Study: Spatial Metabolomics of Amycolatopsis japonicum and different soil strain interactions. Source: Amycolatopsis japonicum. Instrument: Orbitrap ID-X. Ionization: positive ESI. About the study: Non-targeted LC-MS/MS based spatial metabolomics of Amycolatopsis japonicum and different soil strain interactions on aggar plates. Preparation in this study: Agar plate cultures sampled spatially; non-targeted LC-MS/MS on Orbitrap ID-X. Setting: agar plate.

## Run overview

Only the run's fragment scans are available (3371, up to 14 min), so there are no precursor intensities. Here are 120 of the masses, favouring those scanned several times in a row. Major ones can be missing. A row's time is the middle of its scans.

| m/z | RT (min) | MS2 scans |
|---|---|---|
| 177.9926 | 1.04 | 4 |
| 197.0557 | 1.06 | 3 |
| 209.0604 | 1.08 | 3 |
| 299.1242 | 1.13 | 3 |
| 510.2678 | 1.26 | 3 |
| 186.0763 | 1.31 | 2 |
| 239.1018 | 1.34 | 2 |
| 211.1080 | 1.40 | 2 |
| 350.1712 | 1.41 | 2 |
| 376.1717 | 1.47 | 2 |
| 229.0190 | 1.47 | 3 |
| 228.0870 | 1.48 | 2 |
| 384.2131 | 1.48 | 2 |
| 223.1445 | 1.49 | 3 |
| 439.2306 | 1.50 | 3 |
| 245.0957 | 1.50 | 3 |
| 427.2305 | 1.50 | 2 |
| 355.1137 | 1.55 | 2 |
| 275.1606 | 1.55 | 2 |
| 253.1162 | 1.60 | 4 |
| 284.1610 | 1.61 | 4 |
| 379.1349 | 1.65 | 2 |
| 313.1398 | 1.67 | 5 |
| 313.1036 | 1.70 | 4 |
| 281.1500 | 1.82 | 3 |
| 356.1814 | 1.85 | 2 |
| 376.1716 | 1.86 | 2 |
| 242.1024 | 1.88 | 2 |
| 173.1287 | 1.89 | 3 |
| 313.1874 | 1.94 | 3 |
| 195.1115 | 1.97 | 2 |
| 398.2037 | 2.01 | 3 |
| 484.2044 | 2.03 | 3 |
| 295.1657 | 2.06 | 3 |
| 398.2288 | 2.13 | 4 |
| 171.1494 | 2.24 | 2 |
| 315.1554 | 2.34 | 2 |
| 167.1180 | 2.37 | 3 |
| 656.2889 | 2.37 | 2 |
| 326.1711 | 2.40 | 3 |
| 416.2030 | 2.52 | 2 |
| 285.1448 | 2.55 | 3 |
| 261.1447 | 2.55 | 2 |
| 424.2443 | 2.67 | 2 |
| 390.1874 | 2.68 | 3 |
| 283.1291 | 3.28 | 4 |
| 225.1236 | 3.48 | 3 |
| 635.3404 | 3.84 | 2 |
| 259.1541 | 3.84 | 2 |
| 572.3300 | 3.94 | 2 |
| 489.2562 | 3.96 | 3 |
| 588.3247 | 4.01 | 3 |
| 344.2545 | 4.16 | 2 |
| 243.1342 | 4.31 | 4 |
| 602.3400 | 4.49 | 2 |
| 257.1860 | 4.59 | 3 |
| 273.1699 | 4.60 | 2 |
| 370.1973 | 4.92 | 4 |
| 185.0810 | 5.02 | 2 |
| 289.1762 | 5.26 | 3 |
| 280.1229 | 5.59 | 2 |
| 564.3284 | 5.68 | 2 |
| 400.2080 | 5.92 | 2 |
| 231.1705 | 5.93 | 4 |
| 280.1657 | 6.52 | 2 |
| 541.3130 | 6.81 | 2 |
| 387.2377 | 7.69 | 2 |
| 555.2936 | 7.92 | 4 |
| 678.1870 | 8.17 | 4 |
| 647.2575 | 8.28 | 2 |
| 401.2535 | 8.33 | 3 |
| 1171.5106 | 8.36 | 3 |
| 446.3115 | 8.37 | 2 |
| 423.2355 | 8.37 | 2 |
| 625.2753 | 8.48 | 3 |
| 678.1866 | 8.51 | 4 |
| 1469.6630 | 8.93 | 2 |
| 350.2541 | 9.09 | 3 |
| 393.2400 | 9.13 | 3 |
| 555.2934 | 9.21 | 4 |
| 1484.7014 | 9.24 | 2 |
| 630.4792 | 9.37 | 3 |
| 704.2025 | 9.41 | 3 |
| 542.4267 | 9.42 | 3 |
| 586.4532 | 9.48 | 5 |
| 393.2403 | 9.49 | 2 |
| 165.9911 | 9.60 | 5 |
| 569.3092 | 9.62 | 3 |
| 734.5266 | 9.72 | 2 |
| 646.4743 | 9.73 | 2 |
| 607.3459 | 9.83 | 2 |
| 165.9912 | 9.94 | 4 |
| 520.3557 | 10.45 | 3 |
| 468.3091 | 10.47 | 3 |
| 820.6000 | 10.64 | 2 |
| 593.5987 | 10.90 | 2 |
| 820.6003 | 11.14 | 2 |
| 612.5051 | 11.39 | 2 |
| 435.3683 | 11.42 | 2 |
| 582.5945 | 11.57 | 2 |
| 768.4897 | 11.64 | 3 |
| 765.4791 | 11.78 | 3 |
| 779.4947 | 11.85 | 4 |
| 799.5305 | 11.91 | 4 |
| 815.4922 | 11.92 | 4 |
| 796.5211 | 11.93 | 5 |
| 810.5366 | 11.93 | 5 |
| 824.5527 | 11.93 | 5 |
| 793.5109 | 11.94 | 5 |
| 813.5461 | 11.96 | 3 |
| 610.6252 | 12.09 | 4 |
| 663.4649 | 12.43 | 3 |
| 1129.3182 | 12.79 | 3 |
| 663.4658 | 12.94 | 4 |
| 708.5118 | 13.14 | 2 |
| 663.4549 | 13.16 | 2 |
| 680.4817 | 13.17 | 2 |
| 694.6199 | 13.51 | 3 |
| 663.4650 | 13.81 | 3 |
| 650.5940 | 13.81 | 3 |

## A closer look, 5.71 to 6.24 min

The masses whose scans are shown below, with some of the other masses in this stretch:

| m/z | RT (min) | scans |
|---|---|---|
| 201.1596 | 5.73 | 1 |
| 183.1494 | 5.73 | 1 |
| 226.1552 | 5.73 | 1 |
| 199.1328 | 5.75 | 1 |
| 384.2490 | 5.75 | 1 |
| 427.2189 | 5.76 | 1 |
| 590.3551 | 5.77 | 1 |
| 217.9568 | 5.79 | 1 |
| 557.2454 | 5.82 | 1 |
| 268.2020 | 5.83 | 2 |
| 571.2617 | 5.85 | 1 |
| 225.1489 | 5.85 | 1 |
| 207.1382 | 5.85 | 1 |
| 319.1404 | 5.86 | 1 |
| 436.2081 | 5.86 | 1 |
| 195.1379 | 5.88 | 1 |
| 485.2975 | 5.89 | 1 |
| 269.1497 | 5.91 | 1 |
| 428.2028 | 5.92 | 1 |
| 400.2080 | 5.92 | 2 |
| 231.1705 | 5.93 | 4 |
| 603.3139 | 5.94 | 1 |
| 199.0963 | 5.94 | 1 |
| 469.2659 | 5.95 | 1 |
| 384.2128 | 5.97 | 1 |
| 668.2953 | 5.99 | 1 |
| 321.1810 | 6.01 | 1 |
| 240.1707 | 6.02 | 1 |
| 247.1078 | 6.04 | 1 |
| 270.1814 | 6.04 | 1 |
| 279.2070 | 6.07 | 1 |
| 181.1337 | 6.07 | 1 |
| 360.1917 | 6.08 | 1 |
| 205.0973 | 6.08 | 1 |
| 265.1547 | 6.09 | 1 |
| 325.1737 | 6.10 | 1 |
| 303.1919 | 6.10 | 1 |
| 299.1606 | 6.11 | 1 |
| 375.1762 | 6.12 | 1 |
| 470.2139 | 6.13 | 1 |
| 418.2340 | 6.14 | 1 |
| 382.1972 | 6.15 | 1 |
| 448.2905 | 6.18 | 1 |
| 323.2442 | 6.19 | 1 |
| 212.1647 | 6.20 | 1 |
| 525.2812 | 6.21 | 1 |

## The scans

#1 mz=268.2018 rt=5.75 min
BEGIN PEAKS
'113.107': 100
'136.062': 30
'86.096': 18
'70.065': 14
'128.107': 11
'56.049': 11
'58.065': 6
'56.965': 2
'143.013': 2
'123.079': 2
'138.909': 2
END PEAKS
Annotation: Best ion formula, uncertain: C14H26N3O2+.

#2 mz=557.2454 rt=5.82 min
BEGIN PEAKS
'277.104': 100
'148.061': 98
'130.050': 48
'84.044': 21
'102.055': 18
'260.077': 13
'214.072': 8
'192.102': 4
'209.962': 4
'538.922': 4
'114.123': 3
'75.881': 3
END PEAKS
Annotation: Fragments with one fitting formula: 148.061 C5H10NO4+, 130.050 C5H8NO3+, 102.055 C4H8NO2+, 84.044 C4H6NO+.

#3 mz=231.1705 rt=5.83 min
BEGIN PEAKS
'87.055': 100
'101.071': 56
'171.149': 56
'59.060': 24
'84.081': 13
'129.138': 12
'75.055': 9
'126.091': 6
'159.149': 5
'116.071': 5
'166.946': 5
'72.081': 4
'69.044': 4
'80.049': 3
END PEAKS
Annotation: Ion C11H23N2O3+, likely [M+H]+ of C11H22N2O3; structure open. Class: Carboxylic acids and derivatives.

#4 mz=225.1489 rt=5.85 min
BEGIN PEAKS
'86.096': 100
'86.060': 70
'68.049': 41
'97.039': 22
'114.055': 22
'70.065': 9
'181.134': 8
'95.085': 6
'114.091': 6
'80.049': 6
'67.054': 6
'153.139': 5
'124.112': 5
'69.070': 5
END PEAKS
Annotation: Fragments with one fitting formula: 153.139 C9H17N2+, 95.085 C7H11+, 86.096 C5H12N+, 67.054 C5H7+.

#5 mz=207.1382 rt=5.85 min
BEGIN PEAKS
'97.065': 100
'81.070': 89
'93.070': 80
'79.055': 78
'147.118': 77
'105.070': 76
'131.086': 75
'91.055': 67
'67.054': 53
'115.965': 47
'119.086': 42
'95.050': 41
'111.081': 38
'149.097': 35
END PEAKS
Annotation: The ion is C13H19O2+.

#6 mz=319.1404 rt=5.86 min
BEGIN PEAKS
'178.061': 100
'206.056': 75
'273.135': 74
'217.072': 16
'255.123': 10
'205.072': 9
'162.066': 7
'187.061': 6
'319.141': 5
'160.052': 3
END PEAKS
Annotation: Ion C15H19N4O4+, likely [M+H]+ of C15H18N4O4; structure open. Class: Carboxylic acids and derivatives.
Ranked candidates for C15H18N4O4 [M+H]+:
CCC(C)C(NC(=O)c1ccc2nc(C)[nH]c(=O)c2n1)C(=O)O (in silico): 0.15
not listed: 0.85

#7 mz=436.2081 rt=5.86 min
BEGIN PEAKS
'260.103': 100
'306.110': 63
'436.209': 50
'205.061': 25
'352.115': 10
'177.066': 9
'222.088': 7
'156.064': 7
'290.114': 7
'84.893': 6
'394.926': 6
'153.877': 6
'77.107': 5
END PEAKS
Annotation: Candidate ion formulas, none certain: C21H30N3O7+, score 0.32.

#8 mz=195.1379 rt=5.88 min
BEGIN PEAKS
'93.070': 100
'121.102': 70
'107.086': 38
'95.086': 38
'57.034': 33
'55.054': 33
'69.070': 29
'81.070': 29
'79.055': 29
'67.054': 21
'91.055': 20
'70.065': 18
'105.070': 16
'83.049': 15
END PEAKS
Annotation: Fragments with one fitting formula: 95.086 C7H11+, 93.070 C7H9+, 69.070 C5H9+, 57.034 C3H5O+, 55.054 C4H7+.

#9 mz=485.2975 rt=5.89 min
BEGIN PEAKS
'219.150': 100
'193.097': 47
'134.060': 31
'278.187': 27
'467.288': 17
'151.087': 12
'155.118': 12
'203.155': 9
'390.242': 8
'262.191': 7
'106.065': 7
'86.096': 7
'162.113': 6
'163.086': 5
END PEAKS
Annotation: Precursor loses H2O to 467.288. Fragments with one fitting formula: 162.113 C7H16NO3+, 155.118 C8H15N2O+, 151.087 C8H11N2O+, 106.065 C7H8N+, 86.096 C5H12N+.

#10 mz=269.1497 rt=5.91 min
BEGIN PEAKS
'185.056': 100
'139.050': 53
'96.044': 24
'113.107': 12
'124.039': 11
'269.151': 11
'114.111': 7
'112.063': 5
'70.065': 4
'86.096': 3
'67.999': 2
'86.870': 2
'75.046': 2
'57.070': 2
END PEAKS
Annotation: Best ion formula, uncertain: C13H21N2O4+.

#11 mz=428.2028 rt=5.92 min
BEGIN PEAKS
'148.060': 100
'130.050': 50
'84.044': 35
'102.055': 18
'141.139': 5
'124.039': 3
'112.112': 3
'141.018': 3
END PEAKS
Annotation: Fragments with one fitting formula: 148.060 C5H10NO4+, 130.050 C5H8NO3+, 102.055 C4H8NO2+, 84.044 C4H6NO+. Candidate ion formulas, none certain: C19H30N3O8+, score 0.74. Top candidate: [M+H]+ of C19H29N3O8.

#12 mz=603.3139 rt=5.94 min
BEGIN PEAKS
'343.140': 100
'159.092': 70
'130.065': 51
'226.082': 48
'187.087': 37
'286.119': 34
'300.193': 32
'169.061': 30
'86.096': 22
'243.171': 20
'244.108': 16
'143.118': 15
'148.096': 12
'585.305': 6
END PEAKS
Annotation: Best ion formula, uncertain: C29H43N6O8+.

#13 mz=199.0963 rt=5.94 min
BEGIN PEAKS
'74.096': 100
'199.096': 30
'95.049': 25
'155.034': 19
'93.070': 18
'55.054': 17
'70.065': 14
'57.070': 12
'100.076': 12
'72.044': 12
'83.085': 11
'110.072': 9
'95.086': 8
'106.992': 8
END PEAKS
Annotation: Fragments with one fitting formula: 155.034 C7H7O4+, 95.049 C6H7O+, 93.070 C7H9+, 70.065 C4H8N+, 55.054 C4H7+.

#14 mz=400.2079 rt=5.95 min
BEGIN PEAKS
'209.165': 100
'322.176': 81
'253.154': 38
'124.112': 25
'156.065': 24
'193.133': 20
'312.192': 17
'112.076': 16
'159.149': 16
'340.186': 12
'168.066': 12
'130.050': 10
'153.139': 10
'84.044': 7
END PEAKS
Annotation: Precursor loses C2H4O2 to 340.186. Fragments with one fitting formula: 168.066 C8H10NO3+, 159.149 C8H19N2O+, 156.065 C7H10NO3+, 124.112 C8H14N+, 112.076 C6H10NO+. Candidate ion formulas, none certain: C18H30N3O7+, score 0.65. Top candidate: [M+H]+ of C18H29N3O7.

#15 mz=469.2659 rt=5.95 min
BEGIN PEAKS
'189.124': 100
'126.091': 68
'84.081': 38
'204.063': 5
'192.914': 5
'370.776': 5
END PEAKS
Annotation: Fragments with one fitting formula: 126.091 C7H12NO+, 84.081 C5H10N+. Candidate ion formulas, none certain: C22H37N4O7+, score 0.13.

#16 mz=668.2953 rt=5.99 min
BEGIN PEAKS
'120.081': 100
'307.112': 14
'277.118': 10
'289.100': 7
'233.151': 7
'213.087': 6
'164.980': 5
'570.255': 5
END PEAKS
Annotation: Fragments with one fitting formula: 120.081 C8H10N+. Candidate ion formulas, none certain: C36H43N3NaO8+, score 0.23.

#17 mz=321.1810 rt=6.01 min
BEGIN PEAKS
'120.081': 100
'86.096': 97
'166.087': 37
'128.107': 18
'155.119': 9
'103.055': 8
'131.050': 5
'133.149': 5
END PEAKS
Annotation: Ion C17H25N2O4+, likely [M+H]+ of C17H24N2O4; structure open. Class: Carboxylic acids and derivatives.
Ranked candidates for C17H24N2O4 [M+H]+:
CC(=O)NC(Cc1ccccc1)C(=O)NC(CC(C)C)C(=O)O: 0.45
CC(=O)NC(CC(C)C)C(=O)NC(Cc1ccccc1)C(=O)O: 0.09
not listed: 0.46

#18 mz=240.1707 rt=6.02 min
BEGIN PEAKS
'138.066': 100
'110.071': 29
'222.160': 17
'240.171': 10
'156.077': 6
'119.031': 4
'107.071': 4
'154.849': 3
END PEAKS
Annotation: Ion C12H22N3O2+, likely [M+H]+ of C12H21N3O2; structure open.
Ranked candidates for C12H21N3O2 [M+H]+:
Strepimidazole F, CC(C)(O)CCCCCC(=O)c1cnc(N)[nH]1: 0.13
Strepimidazole G, CC(CO)CCCCCC(=O)c1cnc(N)[nH]1: 0.04
not listed: 0.83

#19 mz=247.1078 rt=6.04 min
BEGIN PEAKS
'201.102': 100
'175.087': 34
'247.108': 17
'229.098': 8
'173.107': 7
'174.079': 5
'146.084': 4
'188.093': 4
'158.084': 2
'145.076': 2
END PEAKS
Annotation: Ion C13H15N2O3+, likely [M+H]+ of C13H14N2O3; structure open.
Ranked candidates for C13H14N2O3 [M+H]+:
Cc1nc2cccc(OC(C)C(=O)O)c2nc1C (in silico): 0.06
2-[(6-methoxyquinolin-8-yl)amino]propanoic acid, COc1cc(NC(C)C(=O)O)c2ncccc2c1: 0.04
not listed: 0.90

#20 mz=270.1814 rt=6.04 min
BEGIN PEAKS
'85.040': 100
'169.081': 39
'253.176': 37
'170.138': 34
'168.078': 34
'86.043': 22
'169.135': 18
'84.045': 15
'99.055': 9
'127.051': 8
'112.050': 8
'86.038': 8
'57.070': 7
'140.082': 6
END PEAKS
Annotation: Best ion formula, uncertain: C13H24N3O3+. This scan alone may not settle the call.

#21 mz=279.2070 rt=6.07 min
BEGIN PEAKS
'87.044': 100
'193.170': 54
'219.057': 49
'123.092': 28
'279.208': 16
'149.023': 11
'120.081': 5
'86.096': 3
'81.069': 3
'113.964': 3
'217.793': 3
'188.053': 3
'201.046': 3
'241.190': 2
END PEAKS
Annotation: Ion C16H27N2O2+, likely [M+H]+ of C16H26N2O2; structure open.

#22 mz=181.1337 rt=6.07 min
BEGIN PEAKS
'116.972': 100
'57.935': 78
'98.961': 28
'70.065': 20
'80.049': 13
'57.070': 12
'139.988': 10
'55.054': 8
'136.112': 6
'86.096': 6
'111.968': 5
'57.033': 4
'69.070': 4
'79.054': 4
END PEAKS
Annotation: Ion C10H17N2O+, likely [M+H]+ of C10H16N2O; structure open. Much of the strong signal is not assigned to this ion.

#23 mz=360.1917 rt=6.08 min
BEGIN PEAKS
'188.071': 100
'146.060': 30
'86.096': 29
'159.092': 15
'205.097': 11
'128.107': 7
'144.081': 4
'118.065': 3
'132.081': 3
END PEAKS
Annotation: Ion C19H26N3O4+, likely [M+H]+ of C19H25N3O4; structure open. Class: Carboxylic acids and derivatives.

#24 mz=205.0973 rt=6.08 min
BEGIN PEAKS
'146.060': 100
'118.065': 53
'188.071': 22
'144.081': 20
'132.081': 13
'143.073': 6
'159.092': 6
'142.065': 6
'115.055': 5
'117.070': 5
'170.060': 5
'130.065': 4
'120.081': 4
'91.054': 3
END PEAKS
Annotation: Precursor loses NH3 to 188.071. Ion C11H13N2O2+, likely [M+H]+ of C11H12N2O2; structure open.

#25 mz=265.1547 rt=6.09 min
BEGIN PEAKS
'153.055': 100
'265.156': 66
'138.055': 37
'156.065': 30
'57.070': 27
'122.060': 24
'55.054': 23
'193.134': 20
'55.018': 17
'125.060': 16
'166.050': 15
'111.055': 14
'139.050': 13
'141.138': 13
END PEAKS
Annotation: Ion C14H21N2O3+, likely [M+H]+ of C14H20N2O3; structure open.

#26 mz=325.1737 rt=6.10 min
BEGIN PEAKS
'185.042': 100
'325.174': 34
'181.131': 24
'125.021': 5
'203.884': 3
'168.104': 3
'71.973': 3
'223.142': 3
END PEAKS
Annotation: Best ion formula, uncertain: C14H26N2NaO5+.

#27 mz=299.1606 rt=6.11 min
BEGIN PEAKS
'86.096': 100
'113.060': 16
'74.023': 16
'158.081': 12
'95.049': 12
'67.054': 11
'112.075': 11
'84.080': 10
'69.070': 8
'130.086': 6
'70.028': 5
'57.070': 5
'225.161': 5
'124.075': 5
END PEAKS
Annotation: Ion C14H23N2O5+, likely [M+H]+ of C14H22N2O5; structure open.

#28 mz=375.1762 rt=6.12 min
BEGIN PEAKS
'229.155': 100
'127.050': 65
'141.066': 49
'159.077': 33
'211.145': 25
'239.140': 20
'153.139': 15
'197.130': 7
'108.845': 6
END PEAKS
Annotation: Fragments with one fitting formula: 159.077 C6H11N2O3+, 153.139 C9H17N2+, 141.066 C6H9N2O2+, 127.050 C5H7N2O2+. Candidate ion formulas, none certain: C16H27N2O8+, score 0.82. Top candidate: [M+H]+ of C16H26N2O8.

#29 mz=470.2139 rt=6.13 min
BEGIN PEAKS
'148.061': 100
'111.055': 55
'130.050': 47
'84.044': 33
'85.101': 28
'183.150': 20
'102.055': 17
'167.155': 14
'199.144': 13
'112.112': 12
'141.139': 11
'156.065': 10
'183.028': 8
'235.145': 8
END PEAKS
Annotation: Fragments with one fitting formula: 148.061 C5H10NO4+, 130.050 C5H8NO3+, 111.055 C5H7N2O+, 85.101 C6H13+, 84.044 C4H6NO+. Candidate ion formulas, none certain: C21H32N3O9+, score 0.55.

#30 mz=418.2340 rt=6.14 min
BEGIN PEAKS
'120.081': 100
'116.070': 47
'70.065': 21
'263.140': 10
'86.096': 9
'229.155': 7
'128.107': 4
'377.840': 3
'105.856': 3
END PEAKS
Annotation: Ion C22H32N3O5+, likely [M+H]+ of C22H31N3O5; structure open.
Ranked candidates for C22H31N3O5 [M+H]+:
CCC(C)C(NC(C)=O)C(=O)NC(Cc1ccccc1)C(=O)N1CCCC1C(=O)O (in silico): 0.11
CC(=O)NC(CC(C)C)C(=O)NC(Cc1ccccc1)C(=O)N1CCCC1C(=O)O (in silico): 0.10
not listed: 0.79

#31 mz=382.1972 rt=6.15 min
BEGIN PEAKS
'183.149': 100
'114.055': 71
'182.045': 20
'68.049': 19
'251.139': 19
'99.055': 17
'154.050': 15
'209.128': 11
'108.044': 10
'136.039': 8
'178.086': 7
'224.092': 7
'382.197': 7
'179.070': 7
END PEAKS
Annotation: Ion C18H28N3O6+; neutral C18H27N3O6, RDBE 7; structure open.

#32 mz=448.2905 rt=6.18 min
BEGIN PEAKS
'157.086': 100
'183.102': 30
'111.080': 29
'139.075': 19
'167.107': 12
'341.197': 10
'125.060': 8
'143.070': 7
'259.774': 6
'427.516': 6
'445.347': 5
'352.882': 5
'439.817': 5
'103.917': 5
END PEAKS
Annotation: Ion C22H42NO8+, likely [M+NH4]+ of C22H38O8; structure open.

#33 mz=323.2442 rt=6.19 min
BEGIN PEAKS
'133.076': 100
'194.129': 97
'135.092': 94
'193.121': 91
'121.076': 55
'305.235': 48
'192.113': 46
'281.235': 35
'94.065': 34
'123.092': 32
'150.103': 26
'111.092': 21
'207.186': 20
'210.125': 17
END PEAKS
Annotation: Fragments with one fitting formula: 135.092 C8H11N2+, 133.076 C8H9N2+, 123.092 C7H11N2+, 121.076 C7H9N2+, 94.065 C6H8N+. Candidate ion formulas, none certain: C17H31N4O2+, score 0.87. Top candidate: [M+H]+ of C17H30N4O2.

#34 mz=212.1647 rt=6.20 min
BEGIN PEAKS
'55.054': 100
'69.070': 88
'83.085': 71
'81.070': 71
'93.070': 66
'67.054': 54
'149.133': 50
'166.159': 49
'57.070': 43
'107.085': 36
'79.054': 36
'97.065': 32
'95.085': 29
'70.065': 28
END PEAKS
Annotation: The ion is C12H22NO2+.
Ranked candidates:
12-amino-12-oxododecanoic acid, NC(=O)CCCCCCCCCCC(=O)O as [M+H-H2O]+ (in silico): 0.06
azacyclotridecane-2,13-dione, O=C1CCCCCCCCCCC(=O)N1 as [M+H]+: 0.06
not listed: 0.88

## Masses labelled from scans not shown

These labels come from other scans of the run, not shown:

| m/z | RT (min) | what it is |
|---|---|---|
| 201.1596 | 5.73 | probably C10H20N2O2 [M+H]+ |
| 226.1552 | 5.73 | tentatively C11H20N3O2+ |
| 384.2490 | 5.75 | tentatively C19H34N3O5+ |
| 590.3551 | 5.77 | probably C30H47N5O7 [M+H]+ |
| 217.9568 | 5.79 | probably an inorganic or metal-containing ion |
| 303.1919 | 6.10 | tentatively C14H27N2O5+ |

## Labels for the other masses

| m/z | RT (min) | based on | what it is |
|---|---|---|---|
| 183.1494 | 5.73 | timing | probably [M+H-H2O]+ of the molecule that gives 201.1596 (C10H20N2O2) |
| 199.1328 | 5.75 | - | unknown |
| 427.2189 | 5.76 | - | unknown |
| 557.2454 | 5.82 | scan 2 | unknown |
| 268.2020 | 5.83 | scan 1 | tentatively C14H26N3O2+ |
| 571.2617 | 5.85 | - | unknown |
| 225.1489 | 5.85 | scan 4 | unknown |
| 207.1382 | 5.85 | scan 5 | C13H19O2+ |
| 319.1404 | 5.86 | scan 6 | probably C15H18N4O4 [M+H]+ |
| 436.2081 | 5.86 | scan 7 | unknown |
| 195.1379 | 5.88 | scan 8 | unknown |
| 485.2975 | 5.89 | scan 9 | unknown |
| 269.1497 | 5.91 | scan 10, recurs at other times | tentatively C13H21N2O4+ (perhaps background, or a peak's tail) |
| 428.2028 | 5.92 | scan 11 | unknown |
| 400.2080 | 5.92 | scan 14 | unknown |
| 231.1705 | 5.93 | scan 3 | probably C11H22N2O3 [M+H]+ |
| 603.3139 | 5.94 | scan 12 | tentatively C29H43N6O8+ |
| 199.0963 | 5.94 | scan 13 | unknown |
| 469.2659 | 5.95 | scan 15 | unknown |
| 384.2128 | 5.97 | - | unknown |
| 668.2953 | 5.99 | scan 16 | unknown |
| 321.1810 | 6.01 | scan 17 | probably C17H24N2O4 [M+H]+ |
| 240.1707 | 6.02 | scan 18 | probably C12H21N3O2 [M+H]+ |
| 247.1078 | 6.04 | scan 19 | probably C13H14N2O3 [M+H]+ |
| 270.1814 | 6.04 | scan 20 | tentatively C13H24N3O3+ |
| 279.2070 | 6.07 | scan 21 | probably C16H26N2O2 [M+H]+ |
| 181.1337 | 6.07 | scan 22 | probably C10H16N2O [M+H]+ (the spectrum may be mixed) |
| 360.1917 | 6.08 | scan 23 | probably C19H25N3O4 [M+H]+ |
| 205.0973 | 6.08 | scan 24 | probably C11H12N2O2 [M+H]+ |
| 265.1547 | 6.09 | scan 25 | probably C14H20N2O3 [M+H]+ |
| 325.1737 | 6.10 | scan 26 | tentatively C14H26N2NaO5+ |
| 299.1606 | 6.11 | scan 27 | probably C14H22N2O5 [M+H]+ |
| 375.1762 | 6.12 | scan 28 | unknown |
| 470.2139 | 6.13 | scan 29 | unknown |
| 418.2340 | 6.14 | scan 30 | probably C22H31N3O5 [M+H]+ |
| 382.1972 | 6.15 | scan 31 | C18H28N3O6+ |
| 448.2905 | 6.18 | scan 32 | probably C22H38O8 [M+NH4]+ |
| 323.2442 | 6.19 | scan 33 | unknown |
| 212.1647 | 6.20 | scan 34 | C12H22NO2+ |
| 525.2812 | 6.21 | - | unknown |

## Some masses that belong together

- At 5.73 min, 2 masses probably come from one molecule, C10H20N2O2: 201.1596 [M+H]+ and 183.1494 [M+H-H2O]+.